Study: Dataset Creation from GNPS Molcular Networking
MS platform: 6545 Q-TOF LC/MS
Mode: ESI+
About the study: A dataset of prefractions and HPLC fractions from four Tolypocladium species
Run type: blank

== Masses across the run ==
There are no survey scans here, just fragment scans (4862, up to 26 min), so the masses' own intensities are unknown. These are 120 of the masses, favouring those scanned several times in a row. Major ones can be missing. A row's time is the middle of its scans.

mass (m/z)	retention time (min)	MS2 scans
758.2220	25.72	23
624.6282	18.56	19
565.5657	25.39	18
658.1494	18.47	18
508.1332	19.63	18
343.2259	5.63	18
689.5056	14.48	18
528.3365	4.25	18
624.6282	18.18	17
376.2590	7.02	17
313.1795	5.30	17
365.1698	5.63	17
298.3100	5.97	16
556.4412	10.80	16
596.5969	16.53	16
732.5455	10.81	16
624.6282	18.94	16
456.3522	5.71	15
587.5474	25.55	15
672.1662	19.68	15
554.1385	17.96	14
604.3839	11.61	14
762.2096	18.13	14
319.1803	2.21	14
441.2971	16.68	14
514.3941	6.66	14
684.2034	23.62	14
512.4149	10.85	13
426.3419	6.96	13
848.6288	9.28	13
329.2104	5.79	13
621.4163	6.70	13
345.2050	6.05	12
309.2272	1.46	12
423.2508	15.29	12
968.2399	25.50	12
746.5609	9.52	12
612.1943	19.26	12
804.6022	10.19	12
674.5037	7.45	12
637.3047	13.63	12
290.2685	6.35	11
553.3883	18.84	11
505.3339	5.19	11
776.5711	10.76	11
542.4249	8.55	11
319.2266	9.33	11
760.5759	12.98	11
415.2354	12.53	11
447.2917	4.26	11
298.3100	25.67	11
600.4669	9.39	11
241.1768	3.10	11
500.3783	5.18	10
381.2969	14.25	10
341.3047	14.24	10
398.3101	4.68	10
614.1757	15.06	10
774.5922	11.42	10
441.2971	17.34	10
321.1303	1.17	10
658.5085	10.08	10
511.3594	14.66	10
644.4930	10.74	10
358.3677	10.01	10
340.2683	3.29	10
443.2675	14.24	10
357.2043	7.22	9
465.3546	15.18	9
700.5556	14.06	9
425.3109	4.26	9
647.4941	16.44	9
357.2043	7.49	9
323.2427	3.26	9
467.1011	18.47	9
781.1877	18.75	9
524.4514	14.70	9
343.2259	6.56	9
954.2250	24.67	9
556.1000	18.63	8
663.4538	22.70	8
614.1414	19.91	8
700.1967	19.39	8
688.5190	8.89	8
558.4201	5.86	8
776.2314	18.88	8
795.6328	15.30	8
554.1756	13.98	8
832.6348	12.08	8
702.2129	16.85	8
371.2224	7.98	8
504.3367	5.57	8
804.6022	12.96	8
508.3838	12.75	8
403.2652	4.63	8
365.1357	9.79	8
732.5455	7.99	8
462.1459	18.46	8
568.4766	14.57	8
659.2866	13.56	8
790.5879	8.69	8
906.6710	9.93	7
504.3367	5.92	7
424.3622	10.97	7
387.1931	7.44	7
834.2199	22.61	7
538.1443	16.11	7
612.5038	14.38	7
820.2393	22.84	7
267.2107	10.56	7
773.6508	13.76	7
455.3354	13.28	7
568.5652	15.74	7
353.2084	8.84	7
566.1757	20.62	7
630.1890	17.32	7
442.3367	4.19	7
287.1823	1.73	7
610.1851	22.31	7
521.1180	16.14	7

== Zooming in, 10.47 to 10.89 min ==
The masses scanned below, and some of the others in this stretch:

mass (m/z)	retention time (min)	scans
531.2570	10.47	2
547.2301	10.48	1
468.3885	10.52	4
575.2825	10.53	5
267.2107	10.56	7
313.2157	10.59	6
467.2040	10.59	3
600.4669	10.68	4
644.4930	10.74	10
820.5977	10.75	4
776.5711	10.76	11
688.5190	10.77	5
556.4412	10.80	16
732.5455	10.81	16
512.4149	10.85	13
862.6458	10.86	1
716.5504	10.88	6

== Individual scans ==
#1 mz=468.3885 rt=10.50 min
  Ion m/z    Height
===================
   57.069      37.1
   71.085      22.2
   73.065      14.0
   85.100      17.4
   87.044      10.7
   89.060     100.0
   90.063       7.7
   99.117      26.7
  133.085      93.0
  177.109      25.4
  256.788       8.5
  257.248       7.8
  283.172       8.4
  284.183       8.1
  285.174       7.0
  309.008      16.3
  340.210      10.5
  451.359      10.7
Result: Tentatively Hexaethylene glycol monododecyl ether, CCCCCCCCCCCCOCCOCCOCCOCCOCCOCCO or a related isomer (C24H50O7, [M+NH4]+). Confidence 0.54.
Peaks:
  57.069 C4H9+
  71.085 C5H11+
  73.065 C4H9O+
  85.100 C6H13+
  87.044 C4H7O2+
  99.117 C7H15+
  257.248 C16H33O2+

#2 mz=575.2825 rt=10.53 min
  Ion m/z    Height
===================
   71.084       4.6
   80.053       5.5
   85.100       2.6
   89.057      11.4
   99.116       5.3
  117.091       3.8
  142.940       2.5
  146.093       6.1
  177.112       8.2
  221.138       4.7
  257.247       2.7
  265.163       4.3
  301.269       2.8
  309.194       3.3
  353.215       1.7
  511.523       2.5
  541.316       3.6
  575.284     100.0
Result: Low-mass fragments fit 99.116 C7H15+.

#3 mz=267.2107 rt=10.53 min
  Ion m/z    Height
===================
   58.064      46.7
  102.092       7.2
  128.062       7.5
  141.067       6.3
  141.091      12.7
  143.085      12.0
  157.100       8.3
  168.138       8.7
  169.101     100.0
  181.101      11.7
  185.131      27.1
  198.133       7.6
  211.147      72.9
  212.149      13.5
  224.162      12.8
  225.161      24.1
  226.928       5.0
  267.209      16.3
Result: Ion formula probably C20H27+. Confidence 0.78.
Peaks:
  143.085 C11H11+
  169.101 C13H13+
  181.101 C14H13+
  185.131 C14H17+
  211.147 C16H19+
  267.209 C20H27+ precursor

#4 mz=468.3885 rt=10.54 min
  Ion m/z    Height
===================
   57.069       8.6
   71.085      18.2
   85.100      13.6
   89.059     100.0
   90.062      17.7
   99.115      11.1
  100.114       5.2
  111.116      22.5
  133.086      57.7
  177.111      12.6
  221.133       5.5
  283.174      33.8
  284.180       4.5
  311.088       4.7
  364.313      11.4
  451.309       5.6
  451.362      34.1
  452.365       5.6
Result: Tentatively Hexaethylene glycol monododecyl ether, CCCCCCCCCCCCOCCOCCOCCOCCOCCOCCO or a related isomer (C24H50O7, [M+NH4]+). Confidence 0.62.
Peaks:
  57.069 C4H9+
  71.085 C5H11+
  111.116 C8H15+
  283.174 C12H27O7+
  451.362 C24H51O7+

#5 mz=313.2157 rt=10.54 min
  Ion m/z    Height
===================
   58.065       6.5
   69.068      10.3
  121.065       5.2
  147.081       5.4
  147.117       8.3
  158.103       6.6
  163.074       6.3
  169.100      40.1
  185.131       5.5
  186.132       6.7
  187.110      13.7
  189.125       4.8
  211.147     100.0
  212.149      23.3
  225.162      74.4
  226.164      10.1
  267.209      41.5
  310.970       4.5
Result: Likely formula C21H28O2 ([M+H]+, ion C21H29O2+). Confidence 0.74.
Peaks:
  121.065 C8H9O+
  147.117 C11H15+
  169.100 C13H13+
  211.147 C16H19+
  225.162 C17H21+
  267.209 C20H27+

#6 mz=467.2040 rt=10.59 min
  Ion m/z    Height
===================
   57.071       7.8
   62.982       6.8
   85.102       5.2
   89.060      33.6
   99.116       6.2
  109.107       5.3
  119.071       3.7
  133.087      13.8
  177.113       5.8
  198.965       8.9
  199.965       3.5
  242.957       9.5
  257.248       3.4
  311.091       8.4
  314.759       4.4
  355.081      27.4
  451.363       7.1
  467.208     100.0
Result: Low-mass fragments fit 133.087 C6H13O3+, 119.071 C5H11O3+, 99.116 C7H15+, 89.060 C4H9O2+, 85.102 C6H13+, 57.071 C4H9+.

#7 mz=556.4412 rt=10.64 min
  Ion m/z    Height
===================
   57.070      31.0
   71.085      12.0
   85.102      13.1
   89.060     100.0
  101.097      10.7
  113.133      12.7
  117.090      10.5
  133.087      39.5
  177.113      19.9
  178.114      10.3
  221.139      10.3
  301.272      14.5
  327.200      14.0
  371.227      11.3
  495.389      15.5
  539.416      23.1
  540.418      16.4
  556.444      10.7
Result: Tentatively Octaethylene glycol monododecyl ether, CCCCCCCCCCCCOCCOCCOCCOCCOCCOCCOCCOCCO or a related isomer (C28H58O9, [M+NH4]+). Confidence 0.52.
Peaks:
  57.070 C4H9+
  71.085 C5H11+
  85.102 C6H13+
  89.060 C4H9O2+
  101.097 C6H13O+
  113.133 C8H17+
  117.090 C6H13O2+
  221.139 C10H21O5+
  301.272 C18H37O3+
  327.200 C14H31O8+
  371.227 C16H35O9+
  495.389 C26H55O8+
  539.416 C28H59O9+
  556.444 C28H62NO9+ precursor
Chance of each structure for C28H58O9 [M+NH4]+:
  Octaethylene glycol monododecyl ether, CCCCCCCCCCCCOCCOCCOCCOCCOCCOCCOCCOCCO: 43%
  other: 57%

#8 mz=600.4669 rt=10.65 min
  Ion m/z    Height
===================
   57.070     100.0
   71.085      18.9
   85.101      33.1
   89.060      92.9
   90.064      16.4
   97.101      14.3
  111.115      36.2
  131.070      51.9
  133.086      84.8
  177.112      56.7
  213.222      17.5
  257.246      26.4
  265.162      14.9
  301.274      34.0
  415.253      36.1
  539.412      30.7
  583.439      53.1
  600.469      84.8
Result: Formula C30H62O10, ion [M+NH4]+. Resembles Polidocanol (CCCCCCCCCCCCOCCOCCOCCOCCOCCOCCOCCOCCOCCO) but not peak for peak; possibly an isomer. Chain isomers are possible.
Peaks:
  57.070 C4H9+
  71.085 C5H11+
  85.101 C6H13+
  89.060 C4H9O2+
  97.101 C7H13+
  131.070 C6H11O3+
  133.086 C6H13O3+
  177.112 C8H17O4+
  213.222 C14H29O+
  257.246 C16H33O2+
  301.274 C18H37O3+
  415.253 C18H39O10+
  583.439 C30H63O10+
  600.469 C30H66NO10+ precursor

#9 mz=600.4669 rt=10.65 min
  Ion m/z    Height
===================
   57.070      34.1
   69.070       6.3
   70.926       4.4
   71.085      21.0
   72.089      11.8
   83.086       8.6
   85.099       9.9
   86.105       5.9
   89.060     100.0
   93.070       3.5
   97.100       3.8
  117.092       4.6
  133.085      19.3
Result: Level 3: C30H62O10 | [M+NH4]+ | Polidocanol or isomer | C(COCCOCCOCCOCCOCCOCCOCCOCCCCCCCCCCCC)OCCO Chain, branch and double-bond positions are not determined.
Peaks:
  57.070 C4H9+
  69.070 C5H9+
  71.085 C5H11+
  83.086 C6H11+
  89.060 C4H9O2+
  97.100 C7H13+
  117.092 C6H13O2+
  133.085 C6H13O3+

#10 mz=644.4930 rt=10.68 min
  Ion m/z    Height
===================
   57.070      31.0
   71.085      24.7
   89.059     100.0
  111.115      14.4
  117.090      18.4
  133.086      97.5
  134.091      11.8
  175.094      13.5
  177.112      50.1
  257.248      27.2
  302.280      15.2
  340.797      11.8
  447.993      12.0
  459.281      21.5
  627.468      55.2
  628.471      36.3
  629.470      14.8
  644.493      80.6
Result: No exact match. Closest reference: Polidocanol, CCCCCCCCCCCCOCCOCCOCCOCCOCCOCCOCCOCCOCCO ([M+NH4]+ 600.4681), shifted by +44.0262 (+C2H4O). Formula C32H66O11, [M+NH4]+. The link is tentative.
Peaks:
  57.070 C4H9+
  71.085 C5H11+
  89.059 C4H9O2+
  117.090 C6H13O2+
  133.086 C6H13O3+
  177.112 C8H17O4+
  257.248 C16H33O2+
  459.281 C20H43O11+
  627.468 C32H67O11+
  644.493 C32H70NO11+ precursor

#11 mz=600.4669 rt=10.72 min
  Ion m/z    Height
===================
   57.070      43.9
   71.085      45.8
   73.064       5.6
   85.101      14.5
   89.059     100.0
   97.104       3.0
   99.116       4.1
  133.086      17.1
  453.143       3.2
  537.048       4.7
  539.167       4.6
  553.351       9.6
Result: [M+NH4]+ of C30H62O10. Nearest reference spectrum Polidocanol, O(CCOCCOCCO)CCOCCOCCOCCOCCOCCOCCCCCCCCCCCC; the fit is partial, so an isomer is as likely. Chain, branch and double-bond positions are not determined.
Peaks:
  57.070 C4H9+
  71.085 C5H11+
  73.064 C4H9O+
  85.101 C6H13+
  89.059 C4H9O2+
  133.086 C6H13O3+

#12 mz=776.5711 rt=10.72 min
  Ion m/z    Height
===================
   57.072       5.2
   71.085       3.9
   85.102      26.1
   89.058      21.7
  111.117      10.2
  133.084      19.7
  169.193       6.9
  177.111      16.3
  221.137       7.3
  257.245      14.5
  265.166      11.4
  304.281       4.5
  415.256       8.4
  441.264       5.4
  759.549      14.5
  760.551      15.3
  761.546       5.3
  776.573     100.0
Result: Ion formula probably C38H82NO14+. A better scan would help confirm this.

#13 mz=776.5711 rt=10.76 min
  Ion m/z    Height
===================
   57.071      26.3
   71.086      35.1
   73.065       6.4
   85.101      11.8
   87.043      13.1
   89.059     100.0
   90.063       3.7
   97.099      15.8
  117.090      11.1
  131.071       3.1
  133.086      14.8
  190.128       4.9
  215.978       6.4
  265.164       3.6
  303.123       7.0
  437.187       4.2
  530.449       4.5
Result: Likely formula C38H78O14 ([M+NH4]+, ion C38H82NO14+). Confidence 0.90.
Peaks:
  57.071 C4H9+
  71.086 C5H11+
  73.065 C4H9O+
  85.101 C6H13+
  87.043 C4H7O2+
  89.059 C4H9O2+
  133.086 C6H13O3+
  303.123 C17H19O5+
  437.187 C15H33O14+
Chance of each structure for C38H78O14 [M+NH4]+:
  CCCCCCCCCCCCOCCOCCOCCOCCOCCOCCOCCOCCOCCOCCOCCOCCOCCO: 47%
  other: 53%

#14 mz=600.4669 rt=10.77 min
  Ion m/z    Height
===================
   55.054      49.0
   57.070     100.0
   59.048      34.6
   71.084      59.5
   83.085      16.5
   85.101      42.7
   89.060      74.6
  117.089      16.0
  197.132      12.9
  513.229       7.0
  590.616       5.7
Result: Level 3: C30H62O10 | [M+NH4]+ | Polidocanol or isomer | CCCCCCCCCCCCOCCOCCOCCOCCOCCOCCOCCOCCOCCO Chain, branch and double-bond positions are not determined.
Peaks:
  55.054 C4H7+
  57.070 C4H9+
  71.084 C5H11+
  83.085 C6H11+
  85.101 C6H13+
  89.060 C4H9O2+

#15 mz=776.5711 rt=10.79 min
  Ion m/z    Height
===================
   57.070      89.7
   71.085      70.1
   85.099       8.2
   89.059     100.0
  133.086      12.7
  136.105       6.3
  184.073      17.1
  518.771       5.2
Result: Ion formula probably C38H82NO14+. A better scan would help confirm this. Confidence 0.73.
Peaks:
  57.070 C4H9+
  71.085 C5H11+
  89.059 C4H9O2+
  133.086 C6H13O3+
Chance of each structure for C38H78O14 [M+NH4]+:
  CCCCCCCCCCCCOCCOCCOCCOCCOCCOCCOCCOCCOCCOCCOCCOCCOCCO: 24%
  other: 76%

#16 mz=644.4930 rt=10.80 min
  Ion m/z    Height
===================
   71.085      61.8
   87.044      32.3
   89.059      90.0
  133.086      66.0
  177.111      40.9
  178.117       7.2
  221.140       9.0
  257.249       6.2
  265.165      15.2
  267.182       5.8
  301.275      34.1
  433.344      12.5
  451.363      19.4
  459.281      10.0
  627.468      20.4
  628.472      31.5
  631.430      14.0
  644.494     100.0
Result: Tentatively CCCCCCCCCCCCOCCOCCOCCOCCOCCOCCOCCOCCOCCOCCO or a related isomer (C32H66O11, [M+NH4]+). A better scan would help confirm this. Confidence 0.54.
Peaks:
  71.085 C5H11+
  87.044 C4H7O2+
  89.059 C4H9O2+
  133.086 C6H13O3+
  177.111 C8H17O4+
  221.140 C13H19NO2+•
  257.249 C16H33O2+
  265.165 C12H25O6+
  267.182 C12H27O6+
  301.275 C18H37O3+
  451.363 C24H51O7+
  459.281 C20H43O11+
  627.468 C32H67O11+
  644.494 C32H70NO11+ precursor

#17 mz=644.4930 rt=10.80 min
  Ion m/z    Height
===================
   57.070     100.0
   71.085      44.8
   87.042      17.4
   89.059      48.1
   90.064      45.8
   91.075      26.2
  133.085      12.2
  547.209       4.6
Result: Tentatively CCCCCCCCCCCCOCCOCCOCCOCCOCCOCCOCCOCCOCCOCCO or a related isomer (C32H66O11, [M+NH4]+). Confidence 0.60.
Peaks:
  57.070 C4H9+
  71.085 C5H11+
  89.059 C4H9O2+
  91.075 C4H11O2+

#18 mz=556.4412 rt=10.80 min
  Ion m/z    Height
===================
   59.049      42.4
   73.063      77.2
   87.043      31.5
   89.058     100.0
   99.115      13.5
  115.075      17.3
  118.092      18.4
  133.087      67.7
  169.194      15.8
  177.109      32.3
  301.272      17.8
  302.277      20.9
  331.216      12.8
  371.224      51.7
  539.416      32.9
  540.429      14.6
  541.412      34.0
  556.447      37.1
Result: Likely formula C28H58O9 ([M+NH4]+, ion C28H62NO9+).

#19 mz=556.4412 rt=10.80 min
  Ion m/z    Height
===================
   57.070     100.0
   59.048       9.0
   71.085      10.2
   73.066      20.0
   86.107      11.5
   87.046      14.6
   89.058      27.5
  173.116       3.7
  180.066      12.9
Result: Tentatively Octaethylene glycol monododecyl ether, CCCCCCCCCCCCOCCOCCOCCOCCOCCOCCOCCOCCO or a related isomer (C28H58O9, [M+NH4]+). Confidence 0.70.
Peaks:
  57.070 C4H9+
  71.085 C5H11+
  180.066 C9H10NO3+

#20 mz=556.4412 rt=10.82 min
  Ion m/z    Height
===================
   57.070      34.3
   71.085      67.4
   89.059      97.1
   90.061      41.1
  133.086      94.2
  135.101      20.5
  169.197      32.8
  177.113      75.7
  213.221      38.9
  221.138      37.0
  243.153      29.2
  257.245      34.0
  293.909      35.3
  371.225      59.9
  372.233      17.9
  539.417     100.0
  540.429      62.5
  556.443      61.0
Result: Likely formula C28H58O9 ([M+NH4]+, ion C28H62NO9+). Confidence 1.00. Class: Organooxygen compounds.
Peaks:
  57.070 C4H9+
  71.085 C5H11+
  89.059 C4H9O2+
  133.086 C6H13O3+
  135.101 C6H15O3+
  177.113 C8H17O4+
  213.221 C14H29O+
  221.138 C10H21O5+
  371.225 C16H35O9+
  539.417 C28H59O9+
  556.443 C28H62NO9+ precursor
Chance of each structure for C28H58O9 [M+NH4]+:
  Octaethylene glycol monododecyl ether, CCCCCCCCCCCCOCCOCCOCCOCCOCCOCCOCCOCCO: 50%
  CCCCCCOCCOCCOCCOCCOCCOCCOCCOCCOCCCCCC: 4%
  other: 46%

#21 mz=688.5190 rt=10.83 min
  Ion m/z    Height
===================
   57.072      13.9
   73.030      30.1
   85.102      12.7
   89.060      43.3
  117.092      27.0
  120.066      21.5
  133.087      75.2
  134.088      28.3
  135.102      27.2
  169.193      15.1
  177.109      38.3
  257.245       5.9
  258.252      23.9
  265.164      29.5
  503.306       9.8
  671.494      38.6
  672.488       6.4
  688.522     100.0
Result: Composition C34H74NO12+; not identified further. Confidence 0.95.
Peaks:
  89.060 C4H9O2+
  117.092 C6H13O2+
  133.087 C6H13O3+
  135.102 C6H15O3+
  265.164 C12H25O6+
  503.306 C22H47O12+
  671.494 C34H71O12+
  672.488 C33H70NO12+
  688.522 C34H74NO12+ precursor

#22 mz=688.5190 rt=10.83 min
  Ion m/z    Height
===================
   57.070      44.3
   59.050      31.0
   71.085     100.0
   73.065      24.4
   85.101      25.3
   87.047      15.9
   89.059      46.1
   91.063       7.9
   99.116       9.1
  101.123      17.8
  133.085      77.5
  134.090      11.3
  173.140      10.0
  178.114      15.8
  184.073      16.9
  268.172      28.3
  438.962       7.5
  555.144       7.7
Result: Tentatively CCCCCCCCCCCCOCCOCCOCCOCCOCCOCCOCCOCCOCCOCCOCCO or a related isomer (C34H70O12, [M+NH4]+). A better scan would help confirm this. Confidence 0.52.
Peaks:
  57.070 C4H9+
  71.085 C5H11+
  73.065 C4H9O+
  85.101 C6H13+
  89.059 C4H9O2+

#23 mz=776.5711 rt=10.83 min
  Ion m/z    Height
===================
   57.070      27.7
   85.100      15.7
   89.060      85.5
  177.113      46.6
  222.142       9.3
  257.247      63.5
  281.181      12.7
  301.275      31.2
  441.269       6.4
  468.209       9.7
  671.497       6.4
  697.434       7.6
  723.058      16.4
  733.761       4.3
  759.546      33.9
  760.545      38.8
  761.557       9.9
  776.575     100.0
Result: Ion formula probably C38H82NO14+. Confidence 0.61.
Peaks:
  57.070 C4H9+
  89.060 C4H9O2+
  257.247 C16H33O2+
  301.275 C18H37O3+
  759.546 C38H79O14+
  760.545 C37H78NO14+
  776.575 C38H82NO14+ precursor

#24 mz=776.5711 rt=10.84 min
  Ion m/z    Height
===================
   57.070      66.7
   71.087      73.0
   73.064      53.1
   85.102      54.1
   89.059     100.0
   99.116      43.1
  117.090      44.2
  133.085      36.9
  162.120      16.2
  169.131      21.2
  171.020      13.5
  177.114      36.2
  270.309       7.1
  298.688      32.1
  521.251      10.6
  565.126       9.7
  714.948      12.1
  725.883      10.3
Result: Composition C38H82NO14+; not identified further. Confidence 0.93. Class: Organooxygen compounds.
Peaks:
  57.070 C4H9+
  73.064 C4H9O+
  85.102 C6H13+
  89.059 C4H9O2+
  99.116 C7H15+
  117.090 C6H13O2+
  133.085 C6H13O3+
  177.114 C11H15NO+•

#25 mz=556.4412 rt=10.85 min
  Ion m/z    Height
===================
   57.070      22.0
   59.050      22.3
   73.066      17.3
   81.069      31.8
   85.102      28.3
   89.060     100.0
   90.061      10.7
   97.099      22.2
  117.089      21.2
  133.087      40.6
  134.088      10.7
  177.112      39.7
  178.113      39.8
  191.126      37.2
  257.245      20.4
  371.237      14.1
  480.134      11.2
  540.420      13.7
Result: Likely formula C28H58O9 ([M+NH4]+, ion C28H62NO9+). Confidence 0.97.
Peaks:
  57.070 C4H9+
  81.069 C6H9+
  85.102 C6H13+
  89.060 C4H9O2+
  133.087 C6H13O3+
  177.112 C8H17O4+
Chance of each structure for C28H58O9 [M+NH4]+:
  Octaethylene glycol monododecyl ether, CCCCCCCCCCCCOCCOCCOCCOCCOCCOCCOCCOCCO: 50%
  CCCCCCOCCOCCOCCOCCOCCOCCOCCOCCOCCCCCC: 3%
  other: 47%

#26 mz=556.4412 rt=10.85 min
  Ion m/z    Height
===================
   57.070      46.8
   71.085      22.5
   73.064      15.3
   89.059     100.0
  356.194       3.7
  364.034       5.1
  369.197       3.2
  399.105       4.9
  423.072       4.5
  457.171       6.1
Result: Likely Octaethylene glycol monododecyl ether, CCCCCCCCCCCCOCCOCCOCCOCCOCCOCCOCCOCCO or a close isomer (C28H58O9, [M+NH4]+). Confidence 0.72.
Peaks:
  57.070 C4H9+
  71.085 C5H11+
  73.064 C4H9O+
  89.059 C4H9O2+

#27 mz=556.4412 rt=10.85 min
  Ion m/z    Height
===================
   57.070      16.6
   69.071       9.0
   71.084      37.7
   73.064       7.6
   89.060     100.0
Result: Likely Octaethylene glycol monododecyl ether, CCCCCCCCCCCCOCCOCCOCCOCCOCCOCCOCCOCCO or a close isomer (C28H58O9, [M+NH4]+). Confidence 0.73.
Peaks:
  57.070 C4H9+
  71.084 C5H11+
  73.064 C4H9O+
  89.060 C4H9O2+

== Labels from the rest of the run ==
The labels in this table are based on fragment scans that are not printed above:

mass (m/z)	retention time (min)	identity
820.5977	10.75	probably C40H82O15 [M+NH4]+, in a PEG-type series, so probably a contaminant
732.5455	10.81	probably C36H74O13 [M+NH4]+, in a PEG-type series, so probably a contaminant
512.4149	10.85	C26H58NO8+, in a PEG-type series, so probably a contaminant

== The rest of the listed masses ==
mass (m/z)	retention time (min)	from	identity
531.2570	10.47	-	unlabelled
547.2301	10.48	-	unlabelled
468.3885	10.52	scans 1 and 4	tentatively Hexaethylene glycol monododecyl ether or an isomer, C24H50O7 [M+NH4]+, usually a lab contaminant
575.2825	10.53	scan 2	unlabelled
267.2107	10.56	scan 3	tentatively C20H27+
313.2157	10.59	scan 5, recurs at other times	probably C21H28O2 [M+H]+ (perhaps background, or a peak's tail)
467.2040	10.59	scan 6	unlabelled
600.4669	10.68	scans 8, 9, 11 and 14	tentatively Polidocanol or an isomer, C30H62O10 [M+NH4]+, usually a lab contaminant
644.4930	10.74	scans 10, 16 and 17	tentatively CCCCCCCCCCCCOCCOCCOCCOCCOCCOCCOCCOCCOCCOCCO or an isomer, C32H66O11 [M+NH4]+, usually a lab contaminant
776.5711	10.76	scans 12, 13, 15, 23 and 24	probably C38H78O14 [M+NH4]+, in a PEG-type series, so probably a contaminant
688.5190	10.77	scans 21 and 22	tentatively CCCCCCCCCCCCOCCOCCOCCOCCOCCOCCOCCOCCOCCOCCOCCO or an isomer, C34H70O12 [M+NH4]+, usually a lab contaminant
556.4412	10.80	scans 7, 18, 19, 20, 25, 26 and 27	likely Octaethylene glycol monododecyl ether or an isomer, C28H58O9 [M+NH4]+, usually a lab contaminant
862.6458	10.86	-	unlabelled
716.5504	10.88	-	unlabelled